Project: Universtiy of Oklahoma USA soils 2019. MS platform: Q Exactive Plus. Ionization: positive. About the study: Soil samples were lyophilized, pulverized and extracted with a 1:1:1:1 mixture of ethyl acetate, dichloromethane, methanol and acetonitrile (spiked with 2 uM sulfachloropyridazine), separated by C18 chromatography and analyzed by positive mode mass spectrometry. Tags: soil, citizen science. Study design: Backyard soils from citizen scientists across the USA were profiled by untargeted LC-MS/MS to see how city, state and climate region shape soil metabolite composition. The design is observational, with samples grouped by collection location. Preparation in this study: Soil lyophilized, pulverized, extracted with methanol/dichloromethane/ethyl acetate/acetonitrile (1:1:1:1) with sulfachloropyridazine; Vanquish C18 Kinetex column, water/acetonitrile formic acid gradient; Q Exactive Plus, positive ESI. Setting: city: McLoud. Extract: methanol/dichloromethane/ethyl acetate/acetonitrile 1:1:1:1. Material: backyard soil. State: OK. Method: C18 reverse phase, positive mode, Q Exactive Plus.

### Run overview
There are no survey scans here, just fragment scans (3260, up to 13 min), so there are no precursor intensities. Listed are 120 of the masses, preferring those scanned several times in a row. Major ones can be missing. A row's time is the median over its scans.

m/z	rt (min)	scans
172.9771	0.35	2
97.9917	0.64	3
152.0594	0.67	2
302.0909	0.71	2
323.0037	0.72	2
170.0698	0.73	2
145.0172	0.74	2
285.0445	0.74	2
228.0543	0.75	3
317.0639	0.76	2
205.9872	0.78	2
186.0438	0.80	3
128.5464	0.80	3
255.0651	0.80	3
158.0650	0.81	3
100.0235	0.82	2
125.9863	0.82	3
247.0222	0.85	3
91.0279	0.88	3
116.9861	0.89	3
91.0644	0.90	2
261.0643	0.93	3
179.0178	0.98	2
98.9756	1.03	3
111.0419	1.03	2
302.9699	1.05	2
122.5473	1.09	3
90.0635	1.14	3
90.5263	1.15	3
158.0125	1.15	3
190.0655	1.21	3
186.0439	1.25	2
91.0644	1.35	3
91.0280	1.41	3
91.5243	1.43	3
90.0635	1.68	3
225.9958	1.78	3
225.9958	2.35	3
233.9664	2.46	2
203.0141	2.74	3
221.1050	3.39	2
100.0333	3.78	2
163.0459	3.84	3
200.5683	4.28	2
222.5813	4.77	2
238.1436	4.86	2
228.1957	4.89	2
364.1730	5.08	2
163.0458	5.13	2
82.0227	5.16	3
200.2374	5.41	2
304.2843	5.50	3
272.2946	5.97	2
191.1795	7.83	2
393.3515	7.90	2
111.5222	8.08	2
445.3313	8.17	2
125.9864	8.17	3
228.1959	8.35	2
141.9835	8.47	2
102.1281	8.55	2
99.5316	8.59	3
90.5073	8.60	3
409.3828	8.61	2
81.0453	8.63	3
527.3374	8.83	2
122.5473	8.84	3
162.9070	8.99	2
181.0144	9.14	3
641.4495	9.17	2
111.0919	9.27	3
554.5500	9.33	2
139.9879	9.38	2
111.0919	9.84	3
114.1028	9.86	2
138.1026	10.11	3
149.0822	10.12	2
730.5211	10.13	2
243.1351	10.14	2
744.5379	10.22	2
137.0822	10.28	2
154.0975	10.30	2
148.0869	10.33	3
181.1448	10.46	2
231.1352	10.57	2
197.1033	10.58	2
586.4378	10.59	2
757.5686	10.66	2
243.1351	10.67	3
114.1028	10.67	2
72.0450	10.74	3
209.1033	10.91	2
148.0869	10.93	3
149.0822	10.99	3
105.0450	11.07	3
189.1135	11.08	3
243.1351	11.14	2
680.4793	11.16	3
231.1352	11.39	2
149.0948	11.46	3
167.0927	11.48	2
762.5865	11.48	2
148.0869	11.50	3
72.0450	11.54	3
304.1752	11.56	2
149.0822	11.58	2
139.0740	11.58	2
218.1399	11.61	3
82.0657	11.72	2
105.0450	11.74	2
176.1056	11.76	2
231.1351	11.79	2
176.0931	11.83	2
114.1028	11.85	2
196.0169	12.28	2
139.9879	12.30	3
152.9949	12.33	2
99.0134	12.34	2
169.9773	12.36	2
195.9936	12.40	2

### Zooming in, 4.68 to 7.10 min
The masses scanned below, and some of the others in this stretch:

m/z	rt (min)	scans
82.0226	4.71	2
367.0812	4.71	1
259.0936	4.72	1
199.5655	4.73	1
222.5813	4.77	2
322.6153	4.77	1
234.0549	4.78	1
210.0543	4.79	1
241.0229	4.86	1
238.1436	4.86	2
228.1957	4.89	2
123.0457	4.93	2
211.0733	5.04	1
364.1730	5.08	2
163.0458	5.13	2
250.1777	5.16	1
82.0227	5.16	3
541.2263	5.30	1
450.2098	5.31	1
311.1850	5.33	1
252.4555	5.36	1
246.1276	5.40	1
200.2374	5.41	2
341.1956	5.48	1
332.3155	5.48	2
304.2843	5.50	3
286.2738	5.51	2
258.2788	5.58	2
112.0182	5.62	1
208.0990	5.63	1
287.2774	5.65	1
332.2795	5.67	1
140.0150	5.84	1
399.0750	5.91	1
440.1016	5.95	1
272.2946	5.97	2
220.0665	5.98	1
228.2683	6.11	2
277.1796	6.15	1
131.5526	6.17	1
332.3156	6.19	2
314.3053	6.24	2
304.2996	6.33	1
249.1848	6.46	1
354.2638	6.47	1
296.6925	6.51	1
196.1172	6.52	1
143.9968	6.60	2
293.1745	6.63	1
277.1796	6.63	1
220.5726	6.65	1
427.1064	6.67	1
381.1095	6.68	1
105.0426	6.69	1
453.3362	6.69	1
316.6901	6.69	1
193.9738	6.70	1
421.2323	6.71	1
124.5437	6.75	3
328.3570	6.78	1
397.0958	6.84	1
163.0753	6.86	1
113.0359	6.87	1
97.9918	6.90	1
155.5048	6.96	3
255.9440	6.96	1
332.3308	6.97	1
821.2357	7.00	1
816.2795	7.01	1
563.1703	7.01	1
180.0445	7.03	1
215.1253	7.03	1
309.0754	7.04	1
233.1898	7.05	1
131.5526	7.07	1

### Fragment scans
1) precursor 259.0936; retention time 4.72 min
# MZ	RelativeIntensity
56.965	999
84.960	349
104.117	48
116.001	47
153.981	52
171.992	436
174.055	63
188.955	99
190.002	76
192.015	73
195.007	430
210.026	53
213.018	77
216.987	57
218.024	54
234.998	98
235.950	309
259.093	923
Reads as calcium adduct ion (CaC7H20N2O4Na+).

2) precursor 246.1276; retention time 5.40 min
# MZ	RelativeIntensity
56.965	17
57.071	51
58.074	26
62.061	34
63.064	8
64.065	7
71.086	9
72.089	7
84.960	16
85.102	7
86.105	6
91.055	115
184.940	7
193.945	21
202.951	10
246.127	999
The ion is C18H16N+.
Assigned peaks:
- 57.071: C4H9+ (loss of C14H7N)
- 91.055: C7H7+ (loss of C11H9N)
- 246.127: precursor

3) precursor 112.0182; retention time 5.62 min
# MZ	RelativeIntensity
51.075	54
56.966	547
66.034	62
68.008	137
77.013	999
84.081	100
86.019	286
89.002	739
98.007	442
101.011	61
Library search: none. No formula scored well.

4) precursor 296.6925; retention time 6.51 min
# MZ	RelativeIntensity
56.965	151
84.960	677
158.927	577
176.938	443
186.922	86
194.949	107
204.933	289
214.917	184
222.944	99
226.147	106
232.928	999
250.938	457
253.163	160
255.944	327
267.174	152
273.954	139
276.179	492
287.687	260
Reads as inorganic or metal-containing ion.

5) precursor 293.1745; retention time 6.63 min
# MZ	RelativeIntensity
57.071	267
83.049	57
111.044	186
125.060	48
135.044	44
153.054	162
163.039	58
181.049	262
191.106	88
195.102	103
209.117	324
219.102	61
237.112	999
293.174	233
C17H25O4+; most likely C17H24O4 as [M+H]+. No structure assigned.
Assigned peaks:
- 57.071: C4H9+
- 83.049: C5H7O+
- 111.044: C6H7O2+ (loss of C11H18O2)
- 125.060: C7H9O2+ (loss of C10H16O2)
- 135.044: C8H7O2+ (loss of C9H18O2)
- 153.054: C8H9O3+ (loss of C9H16O)
- 163.039: C9H7O3+ (loss of C8H18O)
- 181.049: C9H9O4+ (loss of C8H16)
- 191.106: C12H15O2+ (loss of C5H10O2)
- 195.102: C11H15O3+ (loss of C6H10O)
- 209.117: C12H17O3+ (loss of C5H8O)
- 219.102: C13H15O3+ (loss of C4H10O)
- 237.112: C13H17O4+ (loss of C4H8)
- 293.174: precursor

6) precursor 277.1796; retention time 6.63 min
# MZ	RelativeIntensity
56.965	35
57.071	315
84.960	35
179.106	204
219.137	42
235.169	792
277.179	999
Tentatively (2,6-ditert-butyl-4-formylphenyl) acetate, CC(=O)Oc1c(C(C)(C)C)cc(C=O)cc1C(C)(C)C or a related isomer (C17H24O3, [M+H]+).
Candidates for C17H24O3 [M+H]+, with the chance of each:
- (2,6-ditert-butyl-4-formylphenyl) acetate, CC(=O)Oc1c(C(C)(C)C)cc(C=O)cc1C(C)(C)C: 38%
- (2,4-ditert-butyl-6-formylphenyl) acetate, CC(=O)Oc1c(C=O)cc(C(C)(C)C)cc1C(C)(C)C: 5%
- (3,6-ditert-butyl-2-formylphenyl) acetate, CC(=O)Oc1c(C(C)(C)C)ccc(C(C)(C)C)c1C=O: 3%
- CC(=O)OC=C1C=C(C(C)(C)C)C(=O)C(C(C)(C)C)=C1: 3%
- other: 51%
Assigned peaks:
- 57.071: C4H9+
- 179.106: C11H15O2+ (loss of C6H10O)
- 219.137: C14H19O2+ (loss of C3H6O)
- 235.169: C15H23O2+ (loss of C2H2O)
- 277.179: precursor

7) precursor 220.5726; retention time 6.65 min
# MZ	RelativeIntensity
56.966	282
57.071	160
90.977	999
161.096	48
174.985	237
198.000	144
Reads as inorganic or metal-containing ion.

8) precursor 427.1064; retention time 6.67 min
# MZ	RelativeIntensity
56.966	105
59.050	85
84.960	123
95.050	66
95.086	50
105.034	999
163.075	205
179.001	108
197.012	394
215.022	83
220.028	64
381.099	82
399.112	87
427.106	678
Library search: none. Tentative formulas, best first: C19H23O9S+, score 0.81. If C19H23O9S+: fragments: 399.112 C18H23O8S+, 381.099 C18H21O7S+, 215.022 C5H11O7S+, 197.012 C5H9O6S+, 179.001 C5H7O5S+, 163.075 C10H11O2+, 105.034 C7H5O+, 95.086 C7H11+, 95.050 C6H7O+, 59.050 C3H7O+.

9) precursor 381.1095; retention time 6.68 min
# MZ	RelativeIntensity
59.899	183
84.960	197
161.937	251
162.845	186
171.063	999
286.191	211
Tentative composition C20H22KO5+. This ion alone may not settle the call.

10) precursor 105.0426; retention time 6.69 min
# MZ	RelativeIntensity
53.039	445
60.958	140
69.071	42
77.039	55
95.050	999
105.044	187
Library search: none. No formula scored well. Small ions: 53.039 C4H5+.

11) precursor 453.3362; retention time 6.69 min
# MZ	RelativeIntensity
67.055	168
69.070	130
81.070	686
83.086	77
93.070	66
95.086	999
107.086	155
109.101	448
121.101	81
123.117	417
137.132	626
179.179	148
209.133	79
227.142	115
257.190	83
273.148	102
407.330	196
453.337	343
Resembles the [M+H-H2O]+ spectrum of Betulinic Acid (C=C(C)C1CCC2(C(=O)O)CCC3(C)C(CCC4C5(C)CCC(O)C(C)(C)C5CCC43C)C12, m/z 439.3571); the precursor differs by +O -H2. Ion formula C30H45O3+. Suggests CH2 oxidized to a carbonyl.
Assigned peaks:
- 67.055: C5H7+
- 69.070: C5H9+
- 81.070: C6H9+
- 83.086: C6H11+
- 93.070: C7H9+
- 95.086: C7H11+
- 107.086: C8H11+
- 109.101: C8H13+
- 121.101: C9H13+
- 123.117: C9H15+
- 137.132: C10H17+
- 179.179: C13H23+
- 257.190: C18H25O+ (loss of C12H20O2)
- 273.148: C17H21O3+ (loss of C13H24)
- 407.330: C29H43O+ (loss of CH2O2)
- 453.337: precursor

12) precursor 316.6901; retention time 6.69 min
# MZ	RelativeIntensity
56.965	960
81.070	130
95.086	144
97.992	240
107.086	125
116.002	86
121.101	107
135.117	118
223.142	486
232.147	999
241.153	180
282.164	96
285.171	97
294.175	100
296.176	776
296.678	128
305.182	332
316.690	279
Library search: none. No formula scored well. Small ions: 107.086 C8H11+, 95.086 C7H11+, 81.070 C6H9+.

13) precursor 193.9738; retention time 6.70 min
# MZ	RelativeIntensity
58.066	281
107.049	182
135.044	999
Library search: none. No formula scored well.

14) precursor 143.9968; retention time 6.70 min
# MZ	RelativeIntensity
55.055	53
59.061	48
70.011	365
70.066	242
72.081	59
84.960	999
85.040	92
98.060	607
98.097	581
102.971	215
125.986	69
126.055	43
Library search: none. No formula scored well.

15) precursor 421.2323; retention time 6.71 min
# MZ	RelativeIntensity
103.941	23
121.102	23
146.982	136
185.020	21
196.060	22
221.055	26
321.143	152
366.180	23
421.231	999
Likely Tri(butoxyethyl)phosphate, CCCCOCCOP(=O)(OCCOCCCC)OCCOCCCC (C18H39O7P, [M+Na]+). Likely class: Organic phosphoric acids and derivatives.
Candidates for C18H39O7P [M+Na]+, with the chance of each:
- Tri(butoxyethyl)phosphate, CCCCOCCOP(=O)(OCCOCCCC)OCCOCCCC: 89%
- tris[2-(2-methylpropoxy)ethyl] phosphate, CC(C)COCCOP(=O)(OCCOCC(C)C)OCCOCC(C)C: 4%
- other: 7%
Assigned peaks:
- 121.102: C9H13+
- 146.982: C2H5NaO4P+
- 221.055: C6H15NaO5P+
- 321.143: C12H27NaO6P+ (loss of C6H12O)
- 421.231: precursor

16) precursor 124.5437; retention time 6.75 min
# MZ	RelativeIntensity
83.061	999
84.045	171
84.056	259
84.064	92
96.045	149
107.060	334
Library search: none. No formula scored well.

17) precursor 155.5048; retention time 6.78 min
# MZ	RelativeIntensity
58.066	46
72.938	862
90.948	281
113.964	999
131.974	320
Reads as inorganic or metal-containing ion.

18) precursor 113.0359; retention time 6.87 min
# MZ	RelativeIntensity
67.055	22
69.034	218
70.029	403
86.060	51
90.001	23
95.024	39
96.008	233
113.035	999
Tentatively Uracil, O=c1cc[nH]c(=O)[nH]1 (C4H4N2O2, [M+H]+).
Candidates for C4H4N2O2 [M+H]+, with the chance of each:
- Uracil, O=c1cc[nH]c(=O)[nH]1: 52%
- other: 48%
Assigned peaks:
- 70.029: C3H4NO+ (loss of HNCO)
- 95.024: C4H3N2O+ (loss of H2O)
- 96.008: C4H2NO2+ (loss of NH3)
- 113.035: precursor

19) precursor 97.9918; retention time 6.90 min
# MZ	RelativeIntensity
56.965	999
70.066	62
Reads as inorganic or metal-containing ion. This scan alone may not settle the call.

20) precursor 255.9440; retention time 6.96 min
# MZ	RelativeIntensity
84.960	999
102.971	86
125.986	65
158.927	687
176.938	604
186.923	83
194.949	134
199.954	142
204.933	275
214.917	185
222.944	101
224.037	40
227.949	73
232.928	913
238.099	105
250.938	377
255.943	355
Reads as inorganic or metal-containing ion.

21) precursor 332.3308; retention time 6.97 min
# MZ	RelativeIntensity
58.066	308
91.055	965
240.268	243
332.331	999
[M]+ of C23H42N; probably Benzyl-dimethyl-tetradecylammonium, CCCCCCCCCCCCCC[N+](C)(C)Cc1ccccc1 or a near isomer.
Assigned peaks:
- 58.066: C3H8N+
- 91.055: C7H7+
- 240.268: C16H34N+ (loss of C7H8)
- 332.331: precursor

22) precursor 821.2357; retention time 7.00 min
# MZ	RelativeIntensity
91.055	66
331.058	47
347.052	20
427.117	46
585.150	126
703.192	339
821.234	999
C50H38NaO10+; most likely C50H38O10 as [M+Na]+. No structure assigned.
Candidates for C50H38O10 [M+Na]+, with the chance of each:
- O=C(Cc1ccccc1)Oc1c(OC(=O)Cc2ccccc2)c(-c2ccc(O)cc2)c(OC(=O)Cc2ccccc2)c(OC(=O)Cc2ccccc2)c1-c1ccc(O)cc1: 39%
- O=C(Cc1ccccc1)Oc1ccc(-c2c(O)c(OC(=O)Cc3ccccc3)c(-c3ccc(O)cc3)c(OC(=O)Cc3ccccc3)c2OC(=O)Cc2ccccc2)cc1 (in silico): 3%
- other: 58%
Assigned peaks:
- 91.055: C7H7+
- 331.058: C18H12NaO5+
- 347.052: C18H12NaO6+
- 821.234: precursor

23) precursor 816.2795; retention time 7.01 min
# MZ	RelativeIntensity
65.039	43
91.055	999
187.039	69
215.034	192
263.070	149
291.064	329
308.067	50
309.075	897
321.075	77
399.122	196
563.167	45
Comes out with scan 22, and the two masses fit one molecule, C50H38O10, as [M+Na]+ there and [M+NH4]+ here. That would make the ion C50H42NO10+.
Candidates for C50H38O10 [M+NH4]+, with the chance of each:
- O=C(Cc1ccccc1)Oc1c(OC(=O)Cc2ccccc2)c(-c2ccc(O)cc2)c(OC(=O)Cc2ccccc2)c(OC(=O)Cc2ccccc2)c1-c1ccc(O)cc1: 45%
- other: 55%
Assigned peaks:
- 65.039: C5H5+
- 91.055: C7H7+
- 187.039: C11H7O3+
- 215.034: C12H7O4+
- 263.070: C17H11O3+
- 291.064: C18H11O4+
- 309.075: C18H13O5+
- 399.122: C25H19O5+
- 563.167: C41H23O3+

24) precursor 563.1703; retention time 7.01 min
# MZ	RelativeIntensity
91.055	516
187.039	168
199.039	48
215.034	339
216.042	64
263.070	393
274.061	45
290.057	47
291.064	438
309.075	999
C34H27O8+; most likely C34H26O8 as [M+H]+. No structure assigned. Likely class: Benzene and substituted derivatives.
Assigned peaks:
- 91.055: C7H7+
- 187.039: C11H7O3+
- 199.039: C12H7O3+
- 215.034: C12H7O4+
- 263.070: C17H11O3+
- 291.064: C18H11O4+
- 309.075: C18H13O5+

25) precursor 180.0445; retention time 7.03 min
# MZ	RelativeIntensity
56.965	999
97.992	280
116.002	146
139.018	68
Reads as calcium adduct ion (CaC6H10N3O+).

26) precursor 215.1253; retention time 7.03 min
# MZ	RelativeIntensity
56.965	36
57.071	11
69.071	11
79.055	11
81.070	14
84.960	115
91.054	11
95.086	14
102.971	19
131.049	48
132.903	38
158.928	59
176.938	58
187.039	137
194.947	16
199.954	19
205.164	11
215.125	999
Reads as inorganic or metal-containing ion. This scan alone may not settle the call.

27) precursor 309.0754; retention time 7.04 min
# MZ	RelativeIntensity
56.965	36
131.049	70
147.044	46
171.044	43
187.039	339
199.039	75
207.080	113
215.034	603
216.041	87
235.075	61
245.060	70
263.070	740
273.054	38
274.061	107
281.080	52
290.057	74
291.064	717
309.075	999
C18H13O5+; most likely C18H12O5 as [M+H]+. No structure assigned.
Assigned peaks:
- 131.049: C9H7O+ (loss of C9H6O4)
- 147.044: C9H7O2+ (loss of C9H6O3)
- 171.044: C11H7O2+ (loss of C7H6O3)
- 187.039: C11H7O3+ (loss of C7H6O2)
- 199.039: C12H7O3+ (loss of C6H6O2)
- 207.080: C15H11O+ (loss of C3H2O4)
- 215.034: C12H7O4+ (loss of C6H6O)
- 216.041: C12H8O4+•
- 245.060: C17H9O2+ (loss of CH2O2 + H2O)
- 263.070: C17H11O3+ (loss of CH2O2)
- 281.080: C17H13O4+ (loss of CO)
- 291.064: C18H11O4+ (loss of H2O)
- 309.075: precursor

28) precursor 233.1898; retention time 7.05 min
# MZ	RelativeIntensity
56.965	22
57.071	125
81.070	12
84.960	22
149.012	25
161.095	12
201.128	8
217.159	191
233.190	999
C16H25O+; most likely C16H24O as [M+H]+. No structure assigned.
Candidates for C16H24O [M+H]+, with the chance of each:
- 1-(3,5-ditert-butylphenyl)ethanone, CC(=O)c1cc(C(C)(C)C)cc(C(C)(C)C)c1: 8%
- 2,6-ditert-butyl-4-ethenylphenol, C=Cc1cc(C(C)(C)C)c(O)c(C(C)(C)C)c1: 8%
- other: 84%
Assigned peaks:
- 57.071: C4H9+ (loss of C12H16O)
- 81.070: C6H9+ (loss of C10H16O)
- 217.159: C15H21O+ (loss of CH4)
- 233.190: precursor

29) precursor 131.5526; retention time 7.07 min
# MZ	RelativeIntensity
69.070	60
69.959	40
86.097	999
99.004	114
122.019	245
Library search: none. No formula scored well.

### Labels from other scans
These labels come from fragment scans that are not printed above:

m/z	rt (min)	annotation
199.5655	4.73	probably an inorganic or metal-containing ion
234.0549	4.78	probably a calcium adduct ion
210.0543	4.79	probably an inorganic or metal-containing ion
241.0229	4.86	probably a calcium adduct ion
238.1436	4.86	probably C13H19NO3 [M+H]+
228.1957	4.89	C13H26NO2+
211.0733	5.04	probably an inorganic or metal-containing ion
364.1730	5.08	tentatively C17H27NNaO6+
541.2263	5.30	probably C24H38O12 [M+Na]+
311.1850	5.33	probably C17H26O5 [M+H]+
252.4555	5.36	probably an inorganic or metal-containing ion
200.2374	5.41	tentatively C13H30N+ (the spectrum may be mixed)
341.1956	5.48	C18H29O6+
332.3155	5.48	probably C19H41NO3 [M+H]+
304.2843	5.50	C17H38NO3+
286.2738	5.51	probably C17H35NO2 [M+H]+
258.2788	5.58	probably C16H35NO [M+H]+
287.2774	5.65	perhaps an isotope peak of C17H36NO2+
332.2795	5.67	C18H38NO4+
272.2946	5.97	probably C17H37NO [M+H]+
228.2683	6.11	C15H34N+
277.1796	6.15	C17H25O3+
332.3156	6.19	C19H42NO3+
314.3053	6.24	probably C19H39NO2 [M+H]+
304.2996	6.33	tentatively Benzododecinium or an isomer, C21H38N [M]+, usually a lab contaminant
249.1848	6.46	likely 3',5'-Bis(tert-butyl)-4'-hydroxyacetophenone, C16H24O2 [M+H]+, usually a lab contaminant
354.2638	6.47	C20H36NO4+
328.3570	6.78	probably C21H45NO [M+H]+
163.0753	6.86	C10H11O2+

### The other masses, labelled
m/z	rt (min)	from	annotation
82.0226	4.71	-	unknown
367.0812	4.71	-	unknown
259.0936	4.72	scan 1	probably a calcium adduct ion
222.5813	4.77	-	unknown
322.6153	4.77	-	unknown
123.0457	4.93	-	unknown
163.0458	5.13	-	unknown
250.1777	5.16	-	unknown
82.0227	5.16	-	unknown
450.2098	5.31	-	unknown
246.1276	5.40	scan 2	C18H16N+
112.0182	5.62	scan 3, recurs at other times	unknown (perhaps background, or a peak's tail)
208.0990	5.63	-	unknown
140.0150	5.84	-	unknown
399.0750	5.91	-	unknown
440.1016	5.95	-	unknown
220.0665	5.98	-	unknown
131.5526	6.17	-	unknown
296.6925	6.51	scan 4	probably an inorganic or metal-containing ion
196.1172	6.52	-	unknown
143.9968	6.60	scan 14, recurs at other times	unknown (perhaps background, or a peak's tail)
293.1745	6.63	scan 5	probably C17H24O4 [M+H]+
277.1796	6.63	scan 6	tentatively (2,6-ditert-butyl-4-formylphenyl) acetate or an isomer, C17H24O3 [M+H]+, usually a lab contaminant
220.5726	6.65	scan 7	probably an inorganic or metal-containing ion
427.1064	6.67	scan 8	unknown
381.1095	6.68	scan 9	tentatively C20H22KO5+
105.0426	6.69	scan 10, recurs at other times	unknown (perhaps background, or a peak's tail)
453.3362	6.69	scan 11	C30H45O3+
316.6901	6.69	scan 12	unknown
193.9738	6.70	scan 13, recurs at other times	unknown (perhaps background, or a peak's tail)
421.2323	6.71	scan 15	likely Tri(butoxyethyl)phosphate, C18H39O7P [M+Na]+, usually a lab contaminant
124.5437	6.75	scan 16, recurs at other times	unknown (perhaps background, or a peak's tail)
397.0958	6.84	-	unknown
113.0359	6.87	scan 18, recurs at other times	tentatively Uracil, C4H4N2O2 [M+H]+ (perhaps background, or a peak's tail)
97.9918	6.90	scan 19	probably an inorganic or metal-containing ion
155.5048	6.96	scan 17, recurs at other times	probably an inorganic or metal-containing ion (perhaps background, or a peak's tail)
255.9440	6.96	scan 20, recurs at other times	probably an inorganic or metal-containing ion (perhaps background, or a peak's tail)
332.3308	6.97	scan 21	likely Benzyl-dimethyl-tetradecylammonium or an isomer, C23H42N [M]+, usually a lab contaminant
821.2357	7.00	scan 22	probably C50H38O10 [M+Na]+
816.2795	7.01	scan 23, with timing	probably [M+NH4]+ of the molecule that gives 821.2357 (C50H38O10)
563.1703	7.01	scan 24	probably C34H26O8 [M+H]+
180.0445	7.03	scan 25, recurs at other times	probably a calcium adduct ion (perhaps background, or a peak's tail)
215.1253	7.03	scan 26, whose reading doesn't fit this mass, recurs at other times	unknown (perhaps background, or a peak's tail)
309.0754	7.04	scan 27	probably C18H12O5 [M+H]+
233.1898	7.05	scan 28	probably C16H24O [M+H]+
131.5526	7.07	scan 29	unknown

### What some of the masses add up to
- At 7.00 min, 2 masses probably come from one molecule, C50H38O10: 821.2357 [M+Na]+ and 816.2795 [M+NH4]+.